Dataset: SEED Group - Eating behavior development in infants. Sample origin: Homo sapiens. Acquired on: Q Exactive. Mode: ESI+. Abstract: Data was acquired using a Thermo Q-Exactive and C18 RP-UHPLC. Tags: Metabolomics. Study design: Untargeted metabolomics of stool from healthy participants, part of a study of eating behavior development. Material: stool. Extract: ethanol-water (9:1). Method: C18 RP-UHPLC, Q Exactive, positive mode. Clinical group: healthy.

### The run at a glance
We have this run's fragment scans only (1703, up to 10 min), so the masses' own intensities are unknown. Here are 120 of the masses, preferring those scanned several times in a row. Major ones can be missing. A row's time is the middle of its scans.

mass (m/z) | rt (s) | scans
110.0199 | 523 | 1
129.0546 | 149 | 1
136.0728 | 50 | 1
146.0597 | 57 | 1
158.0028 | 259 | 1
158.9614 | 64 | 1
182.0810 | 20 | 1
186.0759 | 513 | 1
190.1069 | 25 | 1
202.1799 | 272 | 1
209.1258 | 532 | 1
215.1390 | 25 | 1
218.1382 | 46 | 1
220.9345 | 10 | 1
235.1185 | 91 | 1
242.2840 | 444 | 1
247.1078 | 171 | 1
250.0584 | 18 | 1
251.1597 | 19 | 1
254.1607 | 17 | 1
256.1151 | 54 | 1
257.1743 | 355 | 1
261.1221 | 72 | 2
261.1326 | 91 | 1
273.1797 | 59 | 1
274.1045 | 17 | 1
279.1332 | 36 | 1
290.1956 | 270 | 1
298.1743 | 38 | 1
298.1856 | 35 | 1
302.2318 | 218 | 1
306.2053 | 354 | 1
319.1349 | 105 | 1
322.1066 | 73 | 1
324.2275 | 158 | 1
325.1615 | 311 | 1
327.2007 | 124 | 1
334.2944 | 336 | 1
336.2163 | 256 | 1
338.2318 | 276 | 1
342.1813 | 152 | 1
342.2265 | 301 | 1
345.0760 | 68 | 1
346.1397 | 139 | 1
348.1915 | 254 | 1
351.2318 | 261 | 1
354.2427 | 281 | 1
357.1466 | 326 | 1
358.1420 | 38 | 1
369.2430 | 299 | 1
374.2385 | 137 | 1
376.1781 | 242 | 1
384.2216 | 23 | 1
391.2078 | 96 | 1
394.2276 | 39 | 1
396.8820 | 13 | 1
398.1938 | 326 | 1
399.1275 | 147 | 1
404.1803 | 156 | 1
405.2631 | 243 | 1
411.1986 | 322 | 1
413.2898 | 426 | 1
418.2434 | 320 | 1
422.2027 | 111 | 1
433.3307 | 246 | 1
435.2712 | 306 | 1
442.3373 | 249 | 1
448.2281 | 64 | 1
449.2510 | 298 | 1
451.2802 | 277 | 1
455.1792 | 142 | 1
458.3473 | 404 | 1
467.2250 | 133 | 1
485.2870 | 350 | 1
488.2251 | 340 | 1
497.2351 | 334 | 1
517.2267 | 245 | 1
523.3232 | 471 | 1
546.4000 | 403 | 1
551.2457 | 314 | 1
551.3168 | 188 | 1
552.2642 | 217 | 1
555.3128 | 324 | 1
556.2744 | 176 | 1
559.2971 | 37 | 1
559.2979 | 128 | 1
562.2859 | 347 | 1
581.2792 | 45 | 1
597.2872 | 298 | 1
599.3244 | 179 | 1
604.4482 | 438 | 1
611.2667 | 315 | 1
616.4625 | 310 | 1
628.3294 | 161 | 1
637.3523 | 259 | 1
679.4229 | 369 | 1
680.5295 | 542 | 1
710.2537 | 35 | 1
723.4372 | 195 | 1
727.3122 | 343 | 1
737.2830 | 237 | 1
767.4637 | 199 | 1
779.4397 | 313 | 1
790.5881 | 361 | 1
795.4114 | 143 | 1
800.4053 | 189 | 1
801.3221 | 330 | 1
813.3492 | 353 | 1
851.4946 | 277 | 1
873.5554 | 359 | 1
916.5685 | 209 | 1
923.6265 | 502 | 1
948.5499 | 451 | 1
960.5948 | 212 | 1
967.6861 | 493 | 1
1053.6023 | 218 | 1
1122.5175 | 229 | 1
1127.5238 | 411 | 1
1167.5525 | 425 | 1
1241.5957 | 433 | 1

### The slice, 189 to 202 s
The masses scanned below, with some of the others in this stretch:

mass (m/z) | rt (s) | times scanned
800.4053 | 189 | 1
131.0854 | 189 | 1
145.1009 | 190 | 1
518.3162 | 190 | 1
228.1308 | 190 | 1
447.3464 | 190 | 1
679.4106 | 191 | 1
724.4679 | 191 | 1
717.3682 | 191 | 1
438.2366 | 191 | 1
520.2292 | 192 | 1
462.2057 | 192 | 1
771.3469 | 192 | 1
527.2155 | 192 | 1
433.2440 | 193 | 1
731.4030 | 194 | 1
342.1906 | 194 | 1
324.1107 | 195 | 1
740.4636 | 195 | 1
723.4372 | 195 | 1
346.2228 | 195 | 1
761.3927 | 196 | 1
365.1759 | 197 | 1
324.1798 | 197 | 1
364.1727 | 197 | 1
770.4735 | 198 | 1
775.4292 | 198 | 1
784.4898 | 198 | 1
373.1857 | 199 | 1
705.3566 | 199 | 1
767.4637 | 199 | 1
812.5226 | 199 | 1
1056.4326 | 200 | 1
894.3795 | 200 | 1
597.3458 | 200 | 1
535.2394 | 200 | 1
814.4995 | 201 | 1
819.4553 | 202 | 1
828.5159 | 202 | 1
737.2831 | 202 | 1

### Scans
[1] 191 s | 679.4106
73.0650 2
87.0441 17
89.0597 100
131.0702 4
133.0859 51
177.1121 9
Fragments: 89.0597 C4H9O2+, 87.0441 C4H7O2+. [M+H]+ of C30H62O16, probably HO-PEG15-OH, OCCOCCOCCOCCOCCOCCOCCOCCOCCOCCOCCOCCOCCOCCOCCO. (p = 0.86). Likely class: Organooxygen compounds.
Possible structures for C30H62O16 [M+H]+ (probability): HO-PEG15-OH, OCCOCCOCCOCCOCCOCCOCCOCCOCCOCCOCCOCCOCCOCCOCCO: 0.86 | something else: 0.14

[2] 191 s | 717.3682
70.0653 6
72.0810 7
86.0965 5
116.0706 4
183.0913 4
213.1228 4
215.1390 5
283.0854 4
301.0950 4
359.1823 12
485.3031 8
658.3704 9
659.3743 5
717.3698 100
Elutes with scan 1, and together they fit one molecule, C30H62O16, as [M+H]+ there and [M+K]+ here. Without that clue: Fragments with one fitting formula: 116.0706 C5H10NO2+, 86.0965 C5H12N+, 72.0810 C4H10N+, 70.0653 C4H8N+. Commonly read as 86.0965 (leucine or isoleucine immonium), 70.0653 (proline immonium), though other structures fit. Formula: undetermined. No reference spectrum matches.

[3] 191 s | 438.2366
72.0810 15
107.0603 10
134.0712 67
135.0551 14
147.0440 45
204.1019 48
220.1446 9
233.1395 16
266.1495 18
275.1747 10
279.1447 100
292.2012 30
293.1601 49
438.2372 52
Ion formula probably C25H32N3O4+. This scan alone may not settle the call. (p = 0.54).
Possible structures for C25H31N3O4 [M+H]+ (probability): Dicoumaroyl Spermidine, O=C(C=Cc1ccc(O)cc1)NCCCCNCCCNC(=O)C=Cc1ccc(O)cc1: 0.24 | O=C1CC(c2ccc(O)cc2)NCCCN(C(=O)C=Cc2ccc(O)cc2)CCCCN1: 0.04 | something else: 0.72

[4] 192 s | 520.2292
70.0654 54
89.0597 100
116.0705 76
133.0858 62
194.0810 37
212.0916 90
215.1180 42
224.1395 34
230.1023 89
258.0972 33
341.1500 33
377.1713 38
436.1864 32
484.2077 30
Mass differences fit 2 H2O to 484.2077. Fragments with one fitting formula: 116.0705 C5H10NO2+, 89.0597 C4H9O2+, 70.0654 C4H8N+. Commonly read as 89.0597 (polyethylene glycol unit), 70.0654 (proline immonium), though other structures fit. Tentative formulas, best first: C25H34N3O9+, score 0.30. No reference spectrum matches.

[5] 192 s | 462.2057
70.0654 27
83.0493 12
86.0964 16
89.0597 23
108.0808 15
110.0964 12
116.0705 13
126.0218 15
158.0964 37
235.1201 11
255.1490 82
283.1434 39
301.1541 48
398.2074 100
Tentative formulas, best first: C23H32N3O5S+, score 0.68. If right, neutral C23H31N3O5S, [M+H]+. Under C23H32N3O5S+: assigned ions: 398.2074 C22H28N3O4+, 301.1541 C17H21N2O3+, 255.1490 C16H19N2O+. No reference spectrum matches.

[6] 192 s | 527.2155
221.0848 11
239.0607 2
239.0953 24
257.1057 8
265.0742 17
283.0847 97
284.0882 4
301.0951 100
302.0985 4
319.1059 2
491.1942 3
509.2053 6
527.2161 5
Precursor ion composition C24H28FN8O5+; no structure assigned.

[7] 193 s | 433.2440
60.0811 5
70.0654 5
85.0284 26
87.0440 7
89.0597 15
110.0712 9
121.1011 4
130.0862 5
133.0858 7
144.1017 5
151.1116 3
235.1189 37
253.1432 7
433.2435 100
Fragments: 235.1189 C11H15N4O2+, 110.0712 C5H8N3+, 87.0440 C4H7O2+, 85.0284 C4H5O2+. Ion formula probably C22H33N4O5+. (p = 0.80)

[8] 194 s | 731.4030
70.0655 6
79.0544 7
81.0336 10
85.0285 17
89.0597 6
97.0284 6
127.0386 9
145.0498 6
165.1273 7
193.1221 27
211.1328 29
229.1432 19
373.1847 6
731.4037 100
Fragments with one fitting formula: 165.1273 C11H17O+, 127.0386 C6H7O3+, 85.0285 C4H5O2+, 81.0336 C5H5O+, 79.0544 C6H7+. Formula: undetermined. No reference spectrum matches.

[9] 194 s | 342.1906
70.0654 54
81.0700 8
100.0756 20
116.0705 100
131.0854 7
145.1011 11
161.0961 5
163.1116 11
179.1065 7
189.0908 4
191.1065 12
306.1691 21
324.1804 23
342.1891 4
Fragments: 116.0705 C5H10NO2+, 70.0654 C4H8N+. Ion formula C17H28NO6+; adduct and structure open. (p = 1.00) Likely class: Carboxylic acids and derivatives.

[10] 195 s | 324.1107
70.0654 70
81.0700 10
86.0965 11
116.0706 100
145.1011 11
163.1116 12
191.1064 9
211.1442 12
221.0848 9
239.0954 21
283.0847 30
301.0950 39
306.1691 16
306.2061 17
Fragments with one fitting formula: 163.1116 C11H15O+, 145.1011 C11H13+, 116.0706 C5H10NO2+, 86.0965 C5H12N+, 70.0654 C4H8N+. Commonly read as 70.0654 (proline immonium), though other structures fit. Formula: undetermined. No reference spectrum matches.

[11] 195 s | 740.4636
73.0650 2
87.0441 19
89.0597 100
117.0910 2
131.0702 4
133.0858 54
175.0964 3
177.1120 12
Assigned product ions: 177.1120 C8H17O4+, 131.0702 C6H11O3+, 89.0597 C4H9O2+, 87.0441 C4H7O2+. [M+NH4]+ of C32H66O17, probably HO-PEG16-OH, OCCOCCOCCOCCOCCOCCOCCOCCOCCOCCOCCOCCOCCOCCOCCOCCO. (p = 0.84). Likely class: Organooxygen compounds.
Possible structures for C32H66O17 [M+NH4]+ (probability): HO-PEG16-OH, OCCOCCOCCOCCOCCOCCOCCOCCOCCOCCOCCOCCOCCOCCOCCOCCO: 0.84 | something else: 0.16

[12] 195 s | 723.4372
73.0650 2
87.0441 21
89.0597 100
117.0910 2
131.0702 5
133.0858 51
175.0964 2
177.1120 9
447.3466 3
Appears at about the same time as scan 11, and together they fit one molecule, C32H66O17, as [M+NH4]+ there and [M+H]+ here. Fragments: 177.1120 C8H17O4+, 89.0597 C4H9O2+, 87.0441 C4H7O2+. [M+H]+ of C32H66O17: HO-PEG16-OH, OCCOCCOCCOCCOCCOCCOCCOCCOCCOCCOCCOCCOCCOCCOCCOCCO. (p = 0.95). Likely class: Organooxygen compounds.
Possible structures for C32H66O17 [M+H]+ (probability): HO-PEG16-OH, OCCOCCOCCOCCOCCOCCOCCOCCOCCOCCOCCOCCOCCOCCOCCOCCO: 0.95 | something else: 0.05

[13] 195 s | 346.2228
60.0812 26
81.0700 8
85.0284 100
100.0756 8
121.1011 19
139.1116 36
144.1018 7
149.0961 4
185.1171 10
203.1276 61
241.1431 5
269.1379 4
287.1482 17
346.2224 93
CAR 10:1;O2, C17H31NO6, [M+H]+; acylcarnitine by its class-specific fragments.

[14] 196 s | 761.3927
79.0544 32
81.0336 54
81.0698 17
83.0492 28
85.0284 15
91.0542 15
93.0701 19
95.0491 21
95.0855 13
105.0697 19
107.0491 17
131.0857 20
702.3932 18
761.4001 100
Appears at about the same time as scan 11, and the two masses fit one molecule, C32H66O17, as [M+NH4]+ there and [M+K]+ here. Without that clue: Fragments with one fitting formula: 131.0857 C10H11+, 95.0491 C6H7O+, 83.0492 C5H7O+, 81.0336 C5H5O+, 79.0544 C6H7+. Formula: undetermined. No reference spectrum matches.

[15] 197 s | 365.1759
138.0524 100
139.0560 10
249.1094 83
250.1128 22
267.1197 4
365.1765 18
Ion C17H27NNaO6+, likely [M+Na]+ of C17H27NO6; structure open. The selected precursor is its M+1 isotope peak. (p = 0.75)

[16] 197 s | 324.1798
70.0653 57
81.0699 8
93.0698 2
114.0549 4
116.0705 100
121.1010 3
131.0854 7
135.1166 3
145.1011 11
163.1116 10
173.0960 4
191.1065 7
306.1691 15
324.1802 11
Ion formula C17H26NO5+; adduct and structure open. (p = 0.99)

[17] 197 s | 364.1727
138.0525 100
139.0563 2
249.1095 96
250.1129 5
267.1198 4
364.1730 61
Ion C17H27NNaO6+, likely [M+Na]+ of C17H27NO6; structure open. (p = 0.81). Likely class: Carboxylic acids and derivatives.
Possible structures for C17H27NO6 [M+Na]+ (probability): CC(=O)C(CCC(=O)O)(CCC(=O)N1CCCC1C(=O)O)C(C)C (in silico): 0.17 | something else: 0.83

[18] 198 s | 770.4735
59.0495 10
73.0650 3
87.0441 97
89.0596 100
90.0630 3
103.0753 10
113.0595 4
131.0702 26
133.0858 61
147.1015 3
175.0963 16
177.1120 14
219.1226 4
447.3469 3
Peaks explained: 131.0702 C6H11O3+, 89.0596 C4H9O2+, 87.0441 C4H7O2+. Ion formula probably C33H72NO18+. (p = 0.62)

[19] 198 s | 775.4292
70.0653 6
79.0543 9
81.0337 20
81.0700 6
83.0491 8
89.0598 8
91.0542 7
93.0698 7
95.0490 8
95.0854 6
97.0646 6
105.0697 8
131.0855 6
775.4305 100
Fragments with one fitting formula: 105.0697 C8H9+, 89.0598 C4H9O2+, 83.0491 C5H7O+, 81.0337 C5H5O+, 79.0543 C6H7+. Commonly read as 89.0598 (polyethylene glycol unit), though other structures fit. Formula: undetermined. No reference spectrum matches.

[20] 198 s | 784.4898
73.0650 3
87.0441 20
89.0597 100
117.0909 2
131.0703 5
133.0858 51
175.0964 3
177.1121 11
Fragment formulas: 89.0597 C4H9O2+, 87.0441 C4H7O2+. [M+NH4]+ of C34H70O18, probably HO-PEG17-OH, OCCOCCOCCOCCOCCOCCOCCOCCOCCOCCOCCOCCOCCOCCOCCOCCOCCO. (p = 0.87). Likely class: Organooxygen compounds.
Possible structures for C34H70O18 [M+NH4]+ (probability): HO-PEG17-OH, OCCOCCOCCOCCOCCOCCOCCOCCOCCOCCOCCOCCOCCOCCOCCOCCOCCO: 0.87 | something else: 0.13

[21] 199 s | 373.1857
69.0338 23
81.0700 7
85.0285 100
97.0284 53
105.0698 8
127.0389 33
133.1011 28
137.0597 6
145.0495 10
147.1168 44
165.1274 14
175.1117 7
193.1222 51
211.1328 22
Ion formula C18H29O8+; adduct and structure open. (p = 0.99)

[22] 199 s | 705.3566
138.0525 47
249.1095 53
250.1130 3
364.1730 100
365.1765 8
Appears at about the same time as scan 17, and together they fit one molecule, C17H27NO6, as [M+Na]+ there and [2M+Na]+ here. That would make the ion C34H54N2NaO12+.

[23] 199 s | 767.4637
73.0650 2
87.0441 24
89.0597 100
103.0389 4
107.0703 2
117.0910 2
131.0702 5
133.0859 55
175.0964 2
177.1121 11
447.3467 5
Appears at about the same time as scan 20, and together they fit one molecule, C34H70O18, as [M+NH4]+ there and [M+H]+ here. [M+H]+ of C34H70O18, probably HO-PEG17-OH, OCCOCCOCCOCCOCCOCCOCCOCCOCCOCCOCCOCCOCCOCCOCCOCCOCCO. (p = 0.80). Likely class: Organooxygen compounds.
Possible structures for C34H70O18 [M+H]+ (probability): HO-PEG17-OH, OCCOCCOCCOCCOCCOCCOCCOCCOCCOCCOCCOCCOCCOCCOCCOCCOCCO: 0.80 | something else: 0.20

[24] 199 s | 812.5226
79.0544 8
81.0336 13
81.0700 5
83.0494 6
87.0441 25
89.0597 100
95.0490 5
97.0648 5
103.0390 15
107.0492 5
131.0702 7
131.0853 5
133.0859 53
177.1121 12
Ion C36H78NO18+, likely [M+NH4]+ of C36H74O18; structure open. (p = 0.81). Likely class: Organooxygen compounds. This scan alone may not settle the call.
Possible structures for C36H74O18 [M+NH4]+ (probability): CCC(COCCOCCOCCOCCOCCO)(COCCOCCOCCOCCOCCO)COCCOCCOCCOCCOCCO: 0.29 | CCC(COCCOCCOCCOCCO)(COCCOCCOCCOCCO)COCCOCCOCCOCCOCCOCCOCCO (in silico): 0.04 | CCC(CO)(COCCOCCOCCOCCOCCOCCOCCO)COCCOCCOCCOCCOCCOCCOCCOCCO (in silico): 0.03 | something else: 0.64

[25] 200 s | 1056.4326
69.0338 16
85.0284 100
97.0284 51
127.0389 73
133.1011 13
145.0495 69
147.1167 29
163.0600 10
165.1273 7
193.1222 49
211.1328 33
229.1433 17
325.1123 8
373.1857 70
Fragments with one fitting formula: 147.1167 C11H15+, 145.0495 C6H9O4+, 127.0389 C6H7O3+, 97.0284 C5H5O2+, 85.0284 C4H5O2+. Formula: undetermined. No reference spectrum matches.

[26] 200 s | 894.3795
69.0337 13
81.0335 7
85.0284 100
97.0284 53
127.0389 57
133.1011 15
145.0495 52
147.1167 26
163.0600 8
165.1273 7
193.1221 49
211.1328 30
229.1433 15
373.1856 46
Fragment formulas: 145.0495 C6H9O4+, 127.0389 C6H7O3+, 97.0284 C5H5O2+, 85.0284 C4H5O2+. Ion formula probably C36H64NO24+. (p = 0.74)

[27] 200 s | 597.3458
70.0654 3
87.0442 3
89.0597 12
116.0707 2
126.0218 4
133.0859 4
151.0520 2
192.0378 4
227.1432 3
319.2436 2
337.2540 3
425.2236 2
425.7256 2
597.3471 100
Fragments with one fitting formula: 116.0707 C5H10NO2+, 89.0597 C4H9O2+, 87.0442 C4H7O2+, 70.0654 C4H8N+. Commonly read as 89.0597 (polyethylene glycol unit), 70.0654 (proline immonium), though other structures fit. Formula: undetermined. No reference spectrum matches.

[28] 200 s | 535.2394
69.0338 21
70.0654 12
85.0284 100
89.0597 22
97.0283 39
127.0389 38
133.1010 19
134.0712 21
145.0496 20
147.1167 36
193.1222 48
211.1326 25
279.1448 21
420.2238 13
Fragments with one fitting formula: 147.1167 C11H15+, 127.0389 C6H7O3+, 97.0283 C5H5O2+, 89.0597 C4H9O2+, 85.0284 C4H5O2+. Commonly read as 89.0597 (polyethylene glycol unit), though other structures fit. Tentative formulas, best first: C25H35N4O9+, score 0.13. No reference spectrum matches.

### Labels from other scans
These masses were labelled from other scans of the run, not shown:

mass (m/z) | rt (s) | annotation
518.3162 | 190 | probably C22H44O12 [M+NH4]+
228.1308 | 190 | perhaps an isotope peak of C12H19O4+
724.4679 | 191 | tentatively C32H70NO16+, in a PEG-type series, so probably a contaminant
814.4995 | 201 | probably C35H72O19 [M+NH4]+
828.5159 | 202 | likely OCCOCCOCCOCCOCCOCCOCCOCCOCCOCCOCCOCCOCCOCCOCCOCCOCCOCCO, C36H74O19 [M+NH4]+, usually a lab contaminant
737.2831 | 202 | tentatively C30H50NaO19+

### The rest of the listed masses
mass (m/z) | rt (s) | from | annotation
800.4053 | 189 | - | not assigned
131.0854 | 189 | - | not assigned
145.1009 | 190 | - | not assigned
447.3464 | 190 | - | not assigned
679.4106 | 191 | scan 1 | likely HO-PEG15-OH, C30H62O16 [M+H]+, usually a lab contaminant
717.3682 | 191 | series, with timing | probably [M+K]+ of the molecule that gives 679.4106 (likely HO-PEG15-OH), usually a lab contaminant
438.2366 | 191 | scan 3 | tentatively C25H32N3O4+
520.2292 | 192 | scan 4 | not assigned
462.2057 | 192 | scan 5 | not assigned
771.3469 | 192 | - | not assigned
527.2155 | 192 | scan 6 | C24H28FN8O5+
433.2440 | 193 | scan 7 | tentatively C22H33N4O5+
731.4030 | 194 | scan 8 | not assigned
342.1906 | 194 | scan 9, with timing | probably [M+H]+ of the molecule that gives 364.1727 (C17H27NO6)
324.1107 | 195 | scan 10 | not assigned
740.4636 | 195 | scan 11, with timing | probably [M+NH4]+ of the molecule that gives 723.4372 (HO-PEG16-OH), usually a lab contaminant
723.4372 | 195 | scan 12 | HO-PEG16-OH, C32H66O17 [M+H]+, usually a lab contaminant
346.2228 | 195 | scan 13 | CAR 10:1;O2, C17H31NO6 [M+H]+
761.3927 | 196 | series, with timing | probably [M+K]+ of the molecule that gives 723.4372 (HO-PEG16-OH), usually a lab contaminant
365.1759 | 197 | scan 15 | perhaps an isotope peak of C17H27NNaO6+
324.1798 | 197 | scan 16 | C17H26NO5+
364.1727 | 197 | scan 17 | probably C17H27NO6 [M+Na]+
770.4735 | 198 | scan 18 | tentatively C33H72NO18+
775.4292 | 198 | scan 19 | not assigned
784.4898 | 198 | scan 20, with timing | probably [M+NH4]+ of the molecule that gives 767.4637 (likely HO-PEG17-OH), usually a lab contaminant
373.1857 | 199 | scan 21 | C18H29O8+
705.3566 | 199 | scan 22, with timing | probably [2M+Na]+ of the molecule that gives 364.1727 (C17H27NO6)
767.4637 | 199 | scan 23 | likely HO-PEG17-OH, C34H70O18 [M+H]+, usually a lab contaminant
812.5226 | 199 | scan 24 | probably C36H74O18 [M+NH4]+
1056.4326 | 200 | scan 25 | not assigned
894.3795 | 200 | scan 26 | tentatively C36H64NO24+
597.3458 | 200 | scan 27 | not assigned
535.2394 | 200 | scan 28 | not assigned
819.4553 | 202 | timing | probably [M+Na]+ of the molecule that gives 814.4995 (C35H72O19)

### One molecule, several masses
- At 191 s, 2 masses probably come from one molecule, likely HO-PEG15-OH (C30H62O16), usually a lab contaminant: 679.4106 [M+H]+ and 717.3682 [M+K]+.
- At 195 s, 3 masses probably come from one molecule, HO-PEG16-OH (C32H66O17), usually a lab contaminant: 723.4372 [M+H]+, 740.4636 [M+NH4]+ and 761.3927 [M+K]+.
- At 197 s, 3 masses probably come from one molecule, C17H27NO6: 364.1727 [M+Na]+, 342.1906 [M+H]+ and 705.3566 [2M+Na]+.
- At 199 s, 2 masses probably come from one molecule, likely HO-PEG17-OH (C34H70O18), usually a lab contaminant: 767.4637 [M+H]+ and 784.4898 [M+NH4]+.
- At 201 s, 2 masses probably come from one molecule, C35H72O19: 814.4995 [M+NH4]+ and 819.4553 [M+Na]+.